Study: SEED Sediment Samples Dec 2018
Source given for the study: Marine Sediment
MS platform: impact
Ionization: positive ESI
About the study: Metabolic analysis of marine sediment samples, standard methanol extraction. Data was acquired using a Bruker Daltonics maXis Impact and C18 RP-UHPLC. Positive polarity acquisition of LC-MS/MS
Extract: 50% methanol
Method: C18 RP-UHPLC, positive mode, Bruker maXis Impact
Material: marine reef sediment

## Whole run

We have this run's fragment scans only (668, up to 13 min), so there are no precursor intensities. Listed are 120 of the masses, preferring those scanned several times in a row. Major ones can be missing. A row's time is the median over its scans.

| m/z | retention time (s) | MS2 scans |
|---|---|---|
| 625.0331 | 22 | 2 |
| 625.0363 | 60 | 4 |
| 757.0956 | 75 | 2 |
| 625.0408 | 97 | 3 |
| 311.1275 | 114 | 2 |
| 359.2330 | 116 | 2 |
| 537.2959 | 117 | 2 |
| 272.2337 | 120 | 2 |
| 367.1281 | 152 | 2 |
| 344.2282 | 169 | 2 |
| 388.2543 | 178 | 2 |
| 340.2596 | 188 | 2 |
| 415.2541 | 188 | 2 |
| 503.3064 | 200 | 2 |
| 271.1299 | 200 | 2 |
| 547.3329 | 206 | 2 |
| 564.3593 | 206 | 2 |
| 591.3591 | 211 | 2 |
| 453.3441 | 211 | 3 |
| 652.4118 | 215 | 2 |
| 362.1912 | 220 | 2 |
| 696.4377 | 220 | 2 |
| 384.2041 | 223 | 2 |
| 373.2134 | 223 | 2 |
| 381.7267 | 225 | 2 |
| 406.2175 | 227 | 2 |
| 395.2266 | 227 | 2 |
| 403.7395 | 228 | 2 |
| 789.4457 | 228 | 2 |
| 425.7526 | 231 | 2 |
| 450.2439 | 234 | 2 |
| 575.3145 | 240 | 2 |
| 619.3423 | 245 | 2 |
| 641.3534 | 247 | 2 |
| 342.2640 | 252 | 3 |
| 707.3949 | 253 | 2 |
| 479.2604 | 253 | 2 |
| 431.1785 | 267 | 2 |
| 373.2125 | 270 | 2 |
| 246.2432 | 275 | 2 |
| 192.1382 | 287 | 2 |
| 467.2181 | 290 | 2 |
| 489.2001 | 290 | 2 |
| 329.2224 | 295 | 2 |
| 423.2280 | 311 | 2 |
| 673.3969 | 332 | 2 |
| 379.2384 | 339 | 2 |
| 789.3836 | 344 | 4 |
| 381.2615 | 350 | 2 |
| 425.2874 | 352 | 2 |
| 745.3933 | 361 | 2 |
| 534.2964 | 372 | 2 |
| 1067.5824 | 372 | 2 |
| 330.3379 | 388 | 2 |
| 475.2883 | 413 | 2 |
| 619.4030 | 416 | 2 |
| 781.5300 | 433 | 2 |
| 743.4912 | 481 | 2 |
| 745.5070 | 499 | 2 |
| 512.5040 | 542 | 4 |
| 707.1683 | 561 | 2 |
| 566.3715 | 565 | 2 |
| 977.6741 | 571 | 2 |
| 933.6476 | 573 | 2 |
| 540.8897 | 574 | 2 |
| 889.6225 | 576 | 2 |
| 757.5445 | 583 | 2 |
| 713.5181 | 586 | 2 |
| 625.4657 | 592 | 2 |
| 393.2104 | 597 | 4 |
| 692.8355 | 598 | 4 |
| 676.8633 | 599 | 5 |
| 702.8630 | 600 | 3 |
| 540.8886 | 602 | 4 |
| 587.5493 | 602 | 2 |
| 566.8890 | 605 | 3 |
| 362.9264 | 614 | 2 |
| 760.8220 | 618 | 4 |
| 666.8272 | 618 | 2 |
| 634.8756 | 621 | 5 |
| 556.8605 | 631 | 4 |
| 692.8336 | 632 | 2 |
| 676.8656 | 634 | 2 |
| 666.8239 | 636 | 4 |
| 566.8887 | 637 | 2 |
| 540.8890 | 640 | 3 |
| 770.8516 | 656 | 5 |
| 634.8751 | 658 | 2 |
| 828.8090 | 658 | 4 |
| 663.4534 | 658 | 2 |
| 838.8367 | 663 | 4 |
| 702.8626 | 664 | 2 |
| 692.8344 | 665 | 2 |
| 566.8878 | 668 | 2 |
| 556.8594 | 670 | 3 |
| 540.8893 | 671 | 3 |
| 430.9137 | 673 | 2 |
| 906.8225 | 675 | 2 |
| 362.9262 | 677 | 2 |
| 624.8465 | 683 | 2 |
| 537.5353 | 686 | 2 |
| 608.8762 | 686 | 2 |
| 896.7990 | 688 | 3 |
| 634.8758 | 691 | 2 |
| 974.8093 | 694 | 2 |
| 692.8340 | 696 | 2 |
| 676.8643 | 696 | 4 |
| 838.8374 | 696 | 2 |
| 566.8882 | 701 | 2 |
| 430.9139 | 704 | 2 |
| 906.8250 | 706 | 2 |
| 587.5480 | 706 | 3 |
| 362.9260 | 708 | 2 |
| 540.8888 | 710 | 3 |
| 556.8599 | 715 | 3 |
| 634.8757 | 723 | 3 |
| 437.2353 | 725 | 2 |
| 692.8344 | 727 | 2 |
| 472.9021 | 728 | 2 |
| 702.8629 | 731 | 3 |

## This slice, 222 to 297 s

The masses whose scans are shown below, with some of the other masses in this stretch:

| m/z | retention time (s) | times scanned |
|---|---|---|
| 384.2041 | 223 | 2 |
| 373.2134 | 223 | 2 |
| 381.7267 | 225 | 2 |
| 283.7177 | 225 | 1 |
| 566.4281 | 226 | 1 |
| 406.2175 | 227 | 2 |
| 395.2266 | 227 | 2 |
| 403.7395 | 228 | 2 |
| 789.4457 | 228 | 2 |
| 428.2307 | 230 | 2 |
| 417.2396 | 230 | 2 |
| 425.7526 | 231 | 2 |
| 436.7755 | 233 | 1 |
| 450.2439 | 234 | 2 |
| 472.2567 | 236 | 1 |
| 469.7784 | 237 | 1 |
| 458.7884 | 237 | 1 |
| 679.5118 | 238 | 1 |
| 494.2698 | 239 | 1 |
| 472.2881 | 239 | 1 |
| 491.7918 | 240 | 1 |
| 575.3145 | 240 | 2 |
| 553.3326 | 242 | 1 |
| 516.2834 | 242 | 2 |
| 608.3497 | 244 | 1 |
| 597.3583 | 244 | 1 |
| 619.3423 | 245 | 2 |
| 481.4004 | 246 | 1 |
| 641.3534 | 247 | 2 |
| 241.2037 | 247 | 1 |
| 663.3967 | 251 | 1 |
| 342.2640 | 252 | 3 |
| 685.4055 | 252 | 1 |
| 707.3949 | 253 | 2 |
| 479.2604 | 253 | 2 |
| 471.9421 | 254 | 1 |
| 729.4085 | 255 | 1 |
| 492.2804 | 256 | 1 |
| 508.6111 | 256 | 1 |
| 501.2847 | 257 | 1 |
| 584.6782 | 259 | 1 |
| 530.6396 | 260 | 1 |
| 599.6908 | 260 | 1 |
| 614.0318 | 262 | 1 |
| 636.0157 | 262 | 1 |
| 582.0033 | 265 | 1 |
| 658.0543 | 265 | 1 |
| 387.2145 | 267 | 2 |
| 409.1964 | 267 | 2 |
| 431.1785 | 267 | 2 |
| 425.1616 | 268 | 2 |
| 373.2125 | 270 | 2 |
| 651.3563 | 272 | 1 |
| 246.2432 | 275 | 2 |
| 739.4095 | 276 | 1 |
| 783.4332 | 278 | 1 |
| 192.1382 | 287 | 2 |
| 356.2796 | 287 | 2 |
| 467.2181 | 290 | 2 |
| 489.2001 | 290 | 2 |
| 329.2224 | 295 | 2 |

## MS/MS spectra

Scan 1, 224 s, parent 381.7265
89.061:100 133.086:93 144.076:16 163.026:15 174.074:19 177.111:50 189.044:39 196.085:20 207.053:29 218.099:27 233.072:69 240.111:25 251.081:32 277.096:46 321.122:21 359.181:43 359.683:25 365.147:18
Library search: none. No confident formula. Small ions: 144.076 C5H10N3O2+, 133.086 C6H13O3+. Commonly read as 133.086 (polyethylene glycol unit), though other structures fit.

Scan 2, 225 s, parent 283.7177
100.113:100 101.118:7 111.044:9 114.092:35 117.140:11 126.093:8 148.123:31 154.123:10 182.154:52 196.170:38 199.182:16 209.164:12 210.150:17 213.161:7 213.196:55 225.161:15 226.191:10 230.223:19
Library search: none. No confident formula.

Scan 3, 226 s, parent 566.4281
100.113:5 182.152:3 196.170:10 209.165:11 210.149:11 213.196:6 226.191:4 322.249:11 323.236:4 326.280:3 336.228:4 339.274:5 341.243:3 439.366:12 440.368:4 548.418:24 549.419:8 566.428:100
Likely formula C30H55N5O5 ([M+H]+, ion C30H56N5O5+). Estimated probability 0.80.
Peak assignments:
100.113 C6H14N+
196.170 C12H22NO+
209.165 C12H21N2O+
210.149 C12H20NO2+
213.196 C12H25N2O+
226.191 C12H24N3O+
322.249 C18H32N3O2+
326.280 C18H36N3O2+
336.228 C18H30N3O3+
339.274 C18H35N4O2+
341.243 C18H33N2O4+
548.418 C30H54N5O4+ loss of H2O
566.428 C30H56N5O5+ precursor

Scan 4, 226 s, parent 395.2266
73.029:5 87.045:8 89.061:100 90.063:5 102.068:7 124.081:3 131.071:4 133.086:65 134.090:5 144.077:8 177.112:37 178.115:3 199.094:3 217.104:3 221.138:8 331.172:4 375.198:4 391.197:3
Probably not a sample metabolite as such: magnesium adduct ion, MgC18H33N3O5+. Estimated probability 0.52.

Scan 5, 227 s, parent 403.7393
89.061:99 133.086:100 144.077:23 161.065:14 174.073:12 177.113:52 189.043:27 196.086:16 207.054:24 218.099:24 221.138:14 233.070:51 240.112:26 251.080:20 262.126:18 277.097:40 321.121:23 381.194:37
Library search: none. No confident formula. Small ions: 133.086 C6H13O3+. Commonly read as 133.086 (polyethylene glycol unit), though other structures fit.

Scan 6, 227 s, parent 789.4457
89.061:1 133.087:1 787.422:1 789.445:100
Ion formula probably C34H70NaO18+.

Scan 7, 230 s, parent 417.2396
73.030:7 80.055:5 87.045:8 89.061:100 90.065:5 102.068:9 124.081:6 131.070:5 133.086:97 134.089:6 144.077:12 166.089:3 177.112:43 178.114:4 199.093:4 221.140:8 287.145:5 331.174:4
Probably not a sample metabolite as such: magnesium adduct ion, MgC13H37N4O9+. Estimated probability 0.59.

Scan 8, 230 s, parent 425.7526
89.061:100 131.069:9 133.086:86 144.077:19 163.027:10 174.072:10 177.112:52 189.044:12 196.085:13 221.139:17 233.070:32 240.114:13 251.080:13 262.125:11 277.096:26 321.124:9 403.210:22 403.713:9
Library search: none. No confident formula. Small ions: 144.077 C5H10N3O2+, 133.086 C6H13O3+. Commonly read as 133.086 (polyethylene glycol unit), though other structures fit.

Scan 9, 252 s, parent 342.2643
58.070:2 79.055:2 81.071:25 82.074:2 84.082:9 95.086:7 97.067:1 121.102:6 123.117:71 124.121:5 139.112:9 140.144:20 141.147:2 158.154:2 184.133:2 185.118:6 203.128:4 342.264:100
Ion formula C19H36NO4+; adduct and structure open. Estimated probability 1.00. Likely class: Fatty Acyls.
Peak assignments:
84.082 C5H10N+
95.086 C7H11+
121.102 C9H13+
123.117 C9H15+
139.112 C9H15O+
140.144 C9H18N+
185.118 C10H17O3+
203.128 C10H19O4+
342.264 C19H36NO4+ precursor

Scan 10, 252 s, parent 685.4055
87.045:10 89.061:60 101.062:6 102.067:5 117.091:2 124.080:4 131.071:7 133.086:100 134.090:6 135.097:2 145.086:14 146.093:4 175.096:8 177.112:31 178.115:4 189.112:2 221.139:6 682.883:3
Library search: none. No confident formula. Small ions: 145.086 C7H13O3+, 133.086 C6H13O3+, 131.071 C6H11O3+. Commonly read as 133.086 (polyethylene glycol unit), though other structures fit.

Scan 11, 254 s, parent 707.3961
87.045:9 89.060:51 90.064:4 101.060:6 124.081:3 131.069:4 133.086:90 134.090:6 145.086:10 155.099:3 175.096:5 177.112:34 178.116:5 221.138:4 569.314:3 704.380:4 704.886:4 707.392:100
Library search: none. No confident formula. Small ions: 145.086 C7H13O3+, 133.086 C6H13O3+, 101.060 C5H9O2+. Commonly read as 133.086 (polyethylene glycol unit), though other structures fit.

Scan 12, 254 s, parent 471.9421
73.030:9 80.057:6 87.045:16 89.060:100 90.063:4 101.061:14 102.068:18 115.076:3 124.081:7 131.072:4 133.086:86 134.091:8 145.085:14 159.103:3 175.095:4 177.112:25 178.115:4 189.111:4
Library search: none. No confident formula. Small ions: 133.086 C6H13O3+, 89.060 C4H9O2+. Commonly read as 133.086 (polyethylene glycol unit), 89.060 (polyethylene glycol unit), though other structures fit.

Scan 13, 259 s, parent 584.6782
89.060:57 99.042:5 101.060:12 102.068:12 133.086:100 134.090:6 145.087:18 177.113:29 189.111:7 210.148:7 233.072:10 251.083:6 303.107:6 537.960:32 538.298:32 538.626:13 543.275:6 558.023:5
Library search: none. No confident formula. Small ions: 101.060 C5H9O2+, 89.060 C4H9O2+. Commonly read as 89.060 (polyethylene glycol unit), though other structures fit.

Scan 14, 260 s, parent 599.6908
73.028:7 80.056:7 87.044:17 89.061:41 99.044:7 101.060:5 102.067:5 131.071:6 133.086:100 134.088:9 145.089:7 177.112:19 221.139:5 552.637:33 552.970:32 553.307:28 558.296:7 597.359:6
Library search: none. No confident formula. Small ions: 101.060 C5H9O2+, 99.044 C5H7O2+, 87.044 C4H7O2+, 73.028 C3H5O2+.

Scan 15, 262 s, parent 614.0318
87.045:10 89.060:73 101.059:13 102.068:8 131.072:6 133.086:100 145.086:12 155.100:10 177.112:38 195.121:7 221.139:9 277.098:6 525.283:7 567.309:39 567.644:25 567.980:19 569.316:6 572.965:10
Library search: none. No confident formula. Small ions: 145.086 C7H13O3+, 101.059 C5H9O2+, 89.060 C4H9O2+. Commonly read as 89.060 (polyethylene glycol unit), though other structures fit.

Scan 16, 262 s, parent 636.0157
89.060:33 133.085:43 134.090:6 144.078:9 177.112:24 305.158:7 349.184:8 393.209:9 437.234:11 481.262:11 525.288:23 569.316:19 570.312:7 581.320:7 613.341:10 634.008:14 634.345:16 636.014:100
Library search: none. No confident formula.

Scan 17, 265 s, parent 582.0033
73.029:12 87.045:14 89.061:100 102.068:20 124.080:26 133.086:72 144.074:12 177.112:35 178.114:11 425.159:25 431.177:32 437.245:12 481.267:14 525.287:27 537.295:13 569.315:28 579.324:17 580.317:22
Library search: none. No confident formula. Small ions: 133.086 C6H13O3+, 73.029 C3H5O2+. Commonly read as 133.086 (polyethylene glycol unit), though other structures fit.

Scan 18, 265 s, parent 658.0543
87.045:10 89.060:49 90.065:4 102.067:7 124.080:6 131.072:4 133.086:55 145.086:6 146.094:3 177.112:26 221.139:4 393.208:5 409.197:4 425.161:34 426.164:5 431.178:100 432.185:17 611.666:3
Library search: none. No confident formula. Small ions: 145.086 C7H13O3+, 133.086 C6H13O3+. Commonly read as 133.086 (polyethylene glycol unit), though other structures fit.

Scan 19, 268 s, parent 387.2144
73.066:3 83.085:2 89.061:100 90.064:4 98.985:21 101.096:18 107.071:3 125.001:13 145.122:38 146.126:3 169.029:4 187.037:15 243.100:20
Ion formula C16H36O8P+; adduct and structure open. This ion alone may not settle the call.

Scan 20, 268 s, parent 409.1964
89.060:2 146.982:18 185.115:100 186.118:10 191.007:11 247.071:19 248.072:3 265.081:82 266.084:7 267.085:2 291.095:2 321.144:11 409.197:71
Tentatively bis[2-(2-butoxyethoxy)ethyl] hydrogen phosphate, CCCCOCCOCCOP(=O)(O)OCCOCCOCCCC (C16H35O8P, [M+Na]+). Estimated probability 0.69. Likely class: Organic phosphoric acids and derivatives.
Peak assignments:
146.982 C2H5NaO4P+
185.115 C8H18NaO3+
191.007 C4H9NaO5P+
247.071 C8H17NaO5P+
265.081 C8H19NaO6P+
321.144 C12H27NaO6P+ loss of C4H8O2
409.197 C16H35NaO8P+ precursor
Structure candidates for C16H35O8P [M+Na]+, most likely first:
bis[2-(2-butoxyethoxy)ethyl] hydrogen phosphate, CCCCOCCOCCOP(=O)(O)OCCOCCOCCCC 0.69
other 0.31

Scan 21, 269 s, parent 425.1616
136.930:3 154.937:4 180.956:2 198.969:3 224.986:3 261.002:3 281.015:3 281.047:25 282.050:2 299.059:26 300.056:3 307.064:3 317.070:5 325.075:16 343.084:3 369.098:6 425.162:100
Reads as metal adduct ion. Estimated probability 0.51.

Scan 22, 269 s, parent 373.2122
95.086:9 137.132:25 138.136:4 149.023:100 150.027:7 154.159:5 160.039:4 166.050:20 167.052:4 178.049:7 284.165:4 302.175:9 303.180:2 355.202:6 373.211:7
Likely formula C21H28N2O4 ([M+H]+, ion C21H29N2O4+). Estimated probability 0.96. Likely class: Benzene and substituted derivatives.
Peak assignments:
95.086 C7H11+
137.132 C10H17+
149.023 C8H5O3+
154.159 C10H20N+
166.050 C8H8NO3+
178.049 C9H8NO3+
302.175 C18H24NO3+ loss of C3H5NO
355.202 C21H27N2O3+ loss of H2O
373.211 C21H29N2O4+ precursor

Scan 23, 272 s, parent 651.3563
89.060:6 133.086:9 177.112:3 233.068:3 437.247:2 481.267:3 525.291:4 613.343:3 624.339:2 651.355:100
Likely formula C29H56O14 ([M+Na]+, ion C29H56NaO14+). This ion alone may not settle the call. Estimated probability 0.90.
Peak assignments:
89.060 C4H9O2+
133.086 C6H13O3+
177.112 C8H17O4+
525.291 C24H45O12+
613.343 C28H53O14+ loss of CH3Na
651.355 C29H56NaO14+ precursor

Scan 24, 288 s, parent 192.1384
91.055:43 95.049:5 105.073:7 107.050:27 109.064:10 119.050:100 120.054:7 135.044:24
Ion formula C12H18NO+; adduct and structure open. This scan alone may not settle the call.

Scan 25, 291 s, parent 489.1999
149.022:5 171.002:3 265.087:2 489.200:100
Ion formula C26H30N2NaO6+; adduct and structure open. This ion alone may not settle the call.

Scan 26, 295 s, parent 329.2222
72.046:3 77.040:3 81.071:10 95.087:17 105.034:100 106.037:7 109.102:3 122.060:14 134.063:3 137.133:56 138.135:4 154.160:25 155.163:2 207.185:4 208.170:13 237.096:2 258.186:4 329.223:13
Likely formula C20H28N2O2 ([M+H]+, ion C20H29N2O2+). Estimated probability 0.98. Likely class: Benzene and substituted derivatives.
Peak assignments:
105.034 C7H5O+
122.060 C7H8NO+
137.133 C10H17+
154.160 C10H20N+
208.170 C13H22NO+
329.223 C20H29N2O2+ precursor
Structure candidates for C20H28N2O2 [M+H]+, most likely first:
C=CC(=O)NC1CC(C)(C)CC(C)(CNC(=O)c2ccccc2)C1 (in silico) 0.17
other 0.83

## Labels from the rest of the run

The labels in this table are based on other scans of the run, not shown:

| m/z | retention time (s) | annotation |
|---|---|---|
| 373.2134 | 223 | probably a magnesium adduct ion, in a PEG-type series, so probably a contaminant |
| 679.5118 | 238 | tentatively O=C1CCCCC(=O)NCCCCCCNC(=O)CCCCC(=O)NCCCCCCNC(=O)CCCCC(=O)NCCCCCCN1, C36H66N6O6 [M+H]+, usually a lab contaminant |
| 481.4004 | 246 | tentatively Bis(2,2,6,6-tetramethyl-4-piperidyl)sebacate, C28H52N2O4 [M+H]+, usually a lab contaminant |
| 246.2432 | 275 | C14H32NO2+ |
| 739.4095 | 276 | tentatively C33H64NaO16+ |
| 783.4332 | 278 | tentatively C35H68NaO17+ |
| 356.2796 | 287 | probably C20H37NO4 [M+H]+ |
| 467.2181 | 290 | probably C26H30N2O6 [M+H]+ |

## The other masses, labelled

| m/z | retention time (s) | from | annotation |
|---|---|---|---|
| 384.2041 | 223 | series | probably a PEG-type polymer or detergent, one of a series 44.026 Da apart in neutral mass |
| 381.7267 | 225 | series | probably a PEG-type polymer or detergent, one of a series 44.026 Da apart in neutral mass |
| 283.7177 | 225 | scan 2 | unassigned |
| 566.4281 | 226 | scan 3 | probably C30H55N5O5 [M+H]+ |
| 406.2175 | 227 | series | probably a PEG-type polymer or detergent, one of a series 44.026 Da apart in neutral mass |
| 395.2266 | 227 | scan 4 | probably a magnesium adduct ion, in a PEG-type series, so probably a contaminant |
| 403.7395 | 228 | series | probably a PEG-type polymer or detergent, one of a series 44.026 Da apart in neutral mass |
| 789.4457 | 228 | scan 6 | tentatively C34H70NaO18+ |
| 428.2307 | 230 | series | probably a PEG-type polymer or detergent, one of a series 44.026 Da apart in neutral mass |
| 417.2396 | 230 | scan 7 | probably a magnesium adduct ion, in a PEG-type series, so probably a contaminant |
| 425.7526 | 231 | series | probably a PEG-type polymer or detergent, one of a series 44.026 Da apart in neutral mass |
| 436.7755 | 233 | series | probably a PEG-type polymer or detergent, one of a series 44.026 Da apart in neutral mass |
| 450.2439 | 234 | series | probably a PEG-type polymer or detergent, one of a series 44.026 Da apart in neutral mass |
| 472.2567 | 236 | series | probably a PEG-type polymer or detergent, one of a series 44.026 Da apart in neutral mass |
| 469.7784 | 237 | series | probably a PEG-type polymer or detergent, one of a series 44.026 Da apart in neutral mass |
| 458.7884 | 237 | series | probably a PEG-type polymer or detergent, one of a series 44.026 Da apart in neutral mass |
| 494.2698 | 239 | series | probably a PEG-type polymer or detergent, one of a series 44.026 Da apart in neutral mass |
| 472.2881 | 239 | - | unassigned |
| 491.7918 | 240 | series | probably a PEG-type polymer or detergent, one of a series 44.026 Da apart in neutral mass |
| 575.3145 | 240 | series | probably a PEG-type polymer or detergent, one of a series 44.026 Da apart in neutral mass |
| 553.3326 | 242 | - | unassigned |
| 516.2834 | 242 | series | probably a PEG-type polymer or detergent, one of a series 44.026 Da apart in neutral mass |
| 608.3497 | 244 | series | probably a PEG-type polymer or detergent, one of a series 44.026 Da apart in neutral mass |
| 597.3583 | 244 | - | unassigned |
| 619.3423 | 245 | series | probably a PEG-type polymer or detergent, one of a series 44.026 Da apart in neutral mass |
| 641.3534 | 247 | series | probably a PEG-type polymer or detergent, one of a series 44.026 Da apart in neutral mass |
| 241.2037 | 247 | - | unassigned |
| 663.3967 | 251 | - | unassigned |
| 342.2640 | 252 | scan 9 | C19H36NO4+ |
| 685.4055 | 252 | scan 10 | unassigned |
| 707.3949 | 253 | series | probably a PEG-type polymer or detergent, one of a series 44.026 Da apart in neutral mass |
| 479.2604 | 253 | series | probably a PEG-type polymer or detergent, one of a series 44.026 Da apart in neutral mass |
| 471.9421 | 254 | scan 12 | unassigned |
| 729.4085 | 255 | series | probably a PEG-type polymer or detergent, one of a series 44.026 Da apart in neutral mass |
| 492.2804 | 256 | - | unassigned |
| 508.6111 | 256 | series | probably a PEG-type polymer or detergent, one of a series 44.026 Da apart in neutral mass |
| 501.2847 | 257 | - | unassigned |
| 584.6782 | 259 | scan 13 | unassigned |
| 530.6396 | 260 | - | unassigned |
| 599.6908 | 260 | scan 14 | unassigned |
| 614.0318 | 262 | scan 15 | unassigned |
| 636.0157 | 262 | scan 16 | unassigned |
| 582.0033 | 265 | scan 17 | unassigned |
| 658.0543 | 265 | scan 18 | unassigned |
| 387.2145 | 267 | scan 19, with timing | probably [M+H]+ of the molecule that gives 409.1964 (C16H35O8P), usually a lab contaminant |
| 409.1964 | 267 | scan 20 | tentatively bis[2-(2-butoxyethoxy)ethyl] hydrogen phosphate, C16H35O8P [M+Na]+, usually a lab contaminant |
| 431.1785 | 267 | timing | probably [M+2Na-H]+ of the molecule that gives 409.1964 (C16H35O8P), usually a lab contaminant |
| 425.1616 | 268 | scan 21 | probably a metal adduct ion |
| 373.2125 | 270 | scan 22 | probably C21H28N2O4 [M+H]+ |
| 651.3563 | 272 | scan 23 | probably C29H56O14 [M+Na]+ |
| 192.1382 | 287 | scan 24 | probably C12H18NO+ |
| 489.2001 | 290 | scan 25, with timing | probably [M+Na]+ of the molecule that gives 467.2181 (C26H30N2O6) |
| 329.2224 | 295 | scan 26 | probably C20H28N2O2 [M+H]+ |

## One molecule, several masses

- At 267 s, 3 masses probably come from one molecule, tentatively bis[2-(2-butoxyethoxy)ethyl] hydrogen phosphate (C16H35O8P), usually a lab contaminant: 409.1964 [M+Na]+, 387.2145 [M+H]+ and 431.1785 [M+2Na-H]+.
- At 290 s, 2 masses probably come from one molecule, C26H30N2O6: 467.2181 [M+H]+ and 489.2001 [M+Na]+.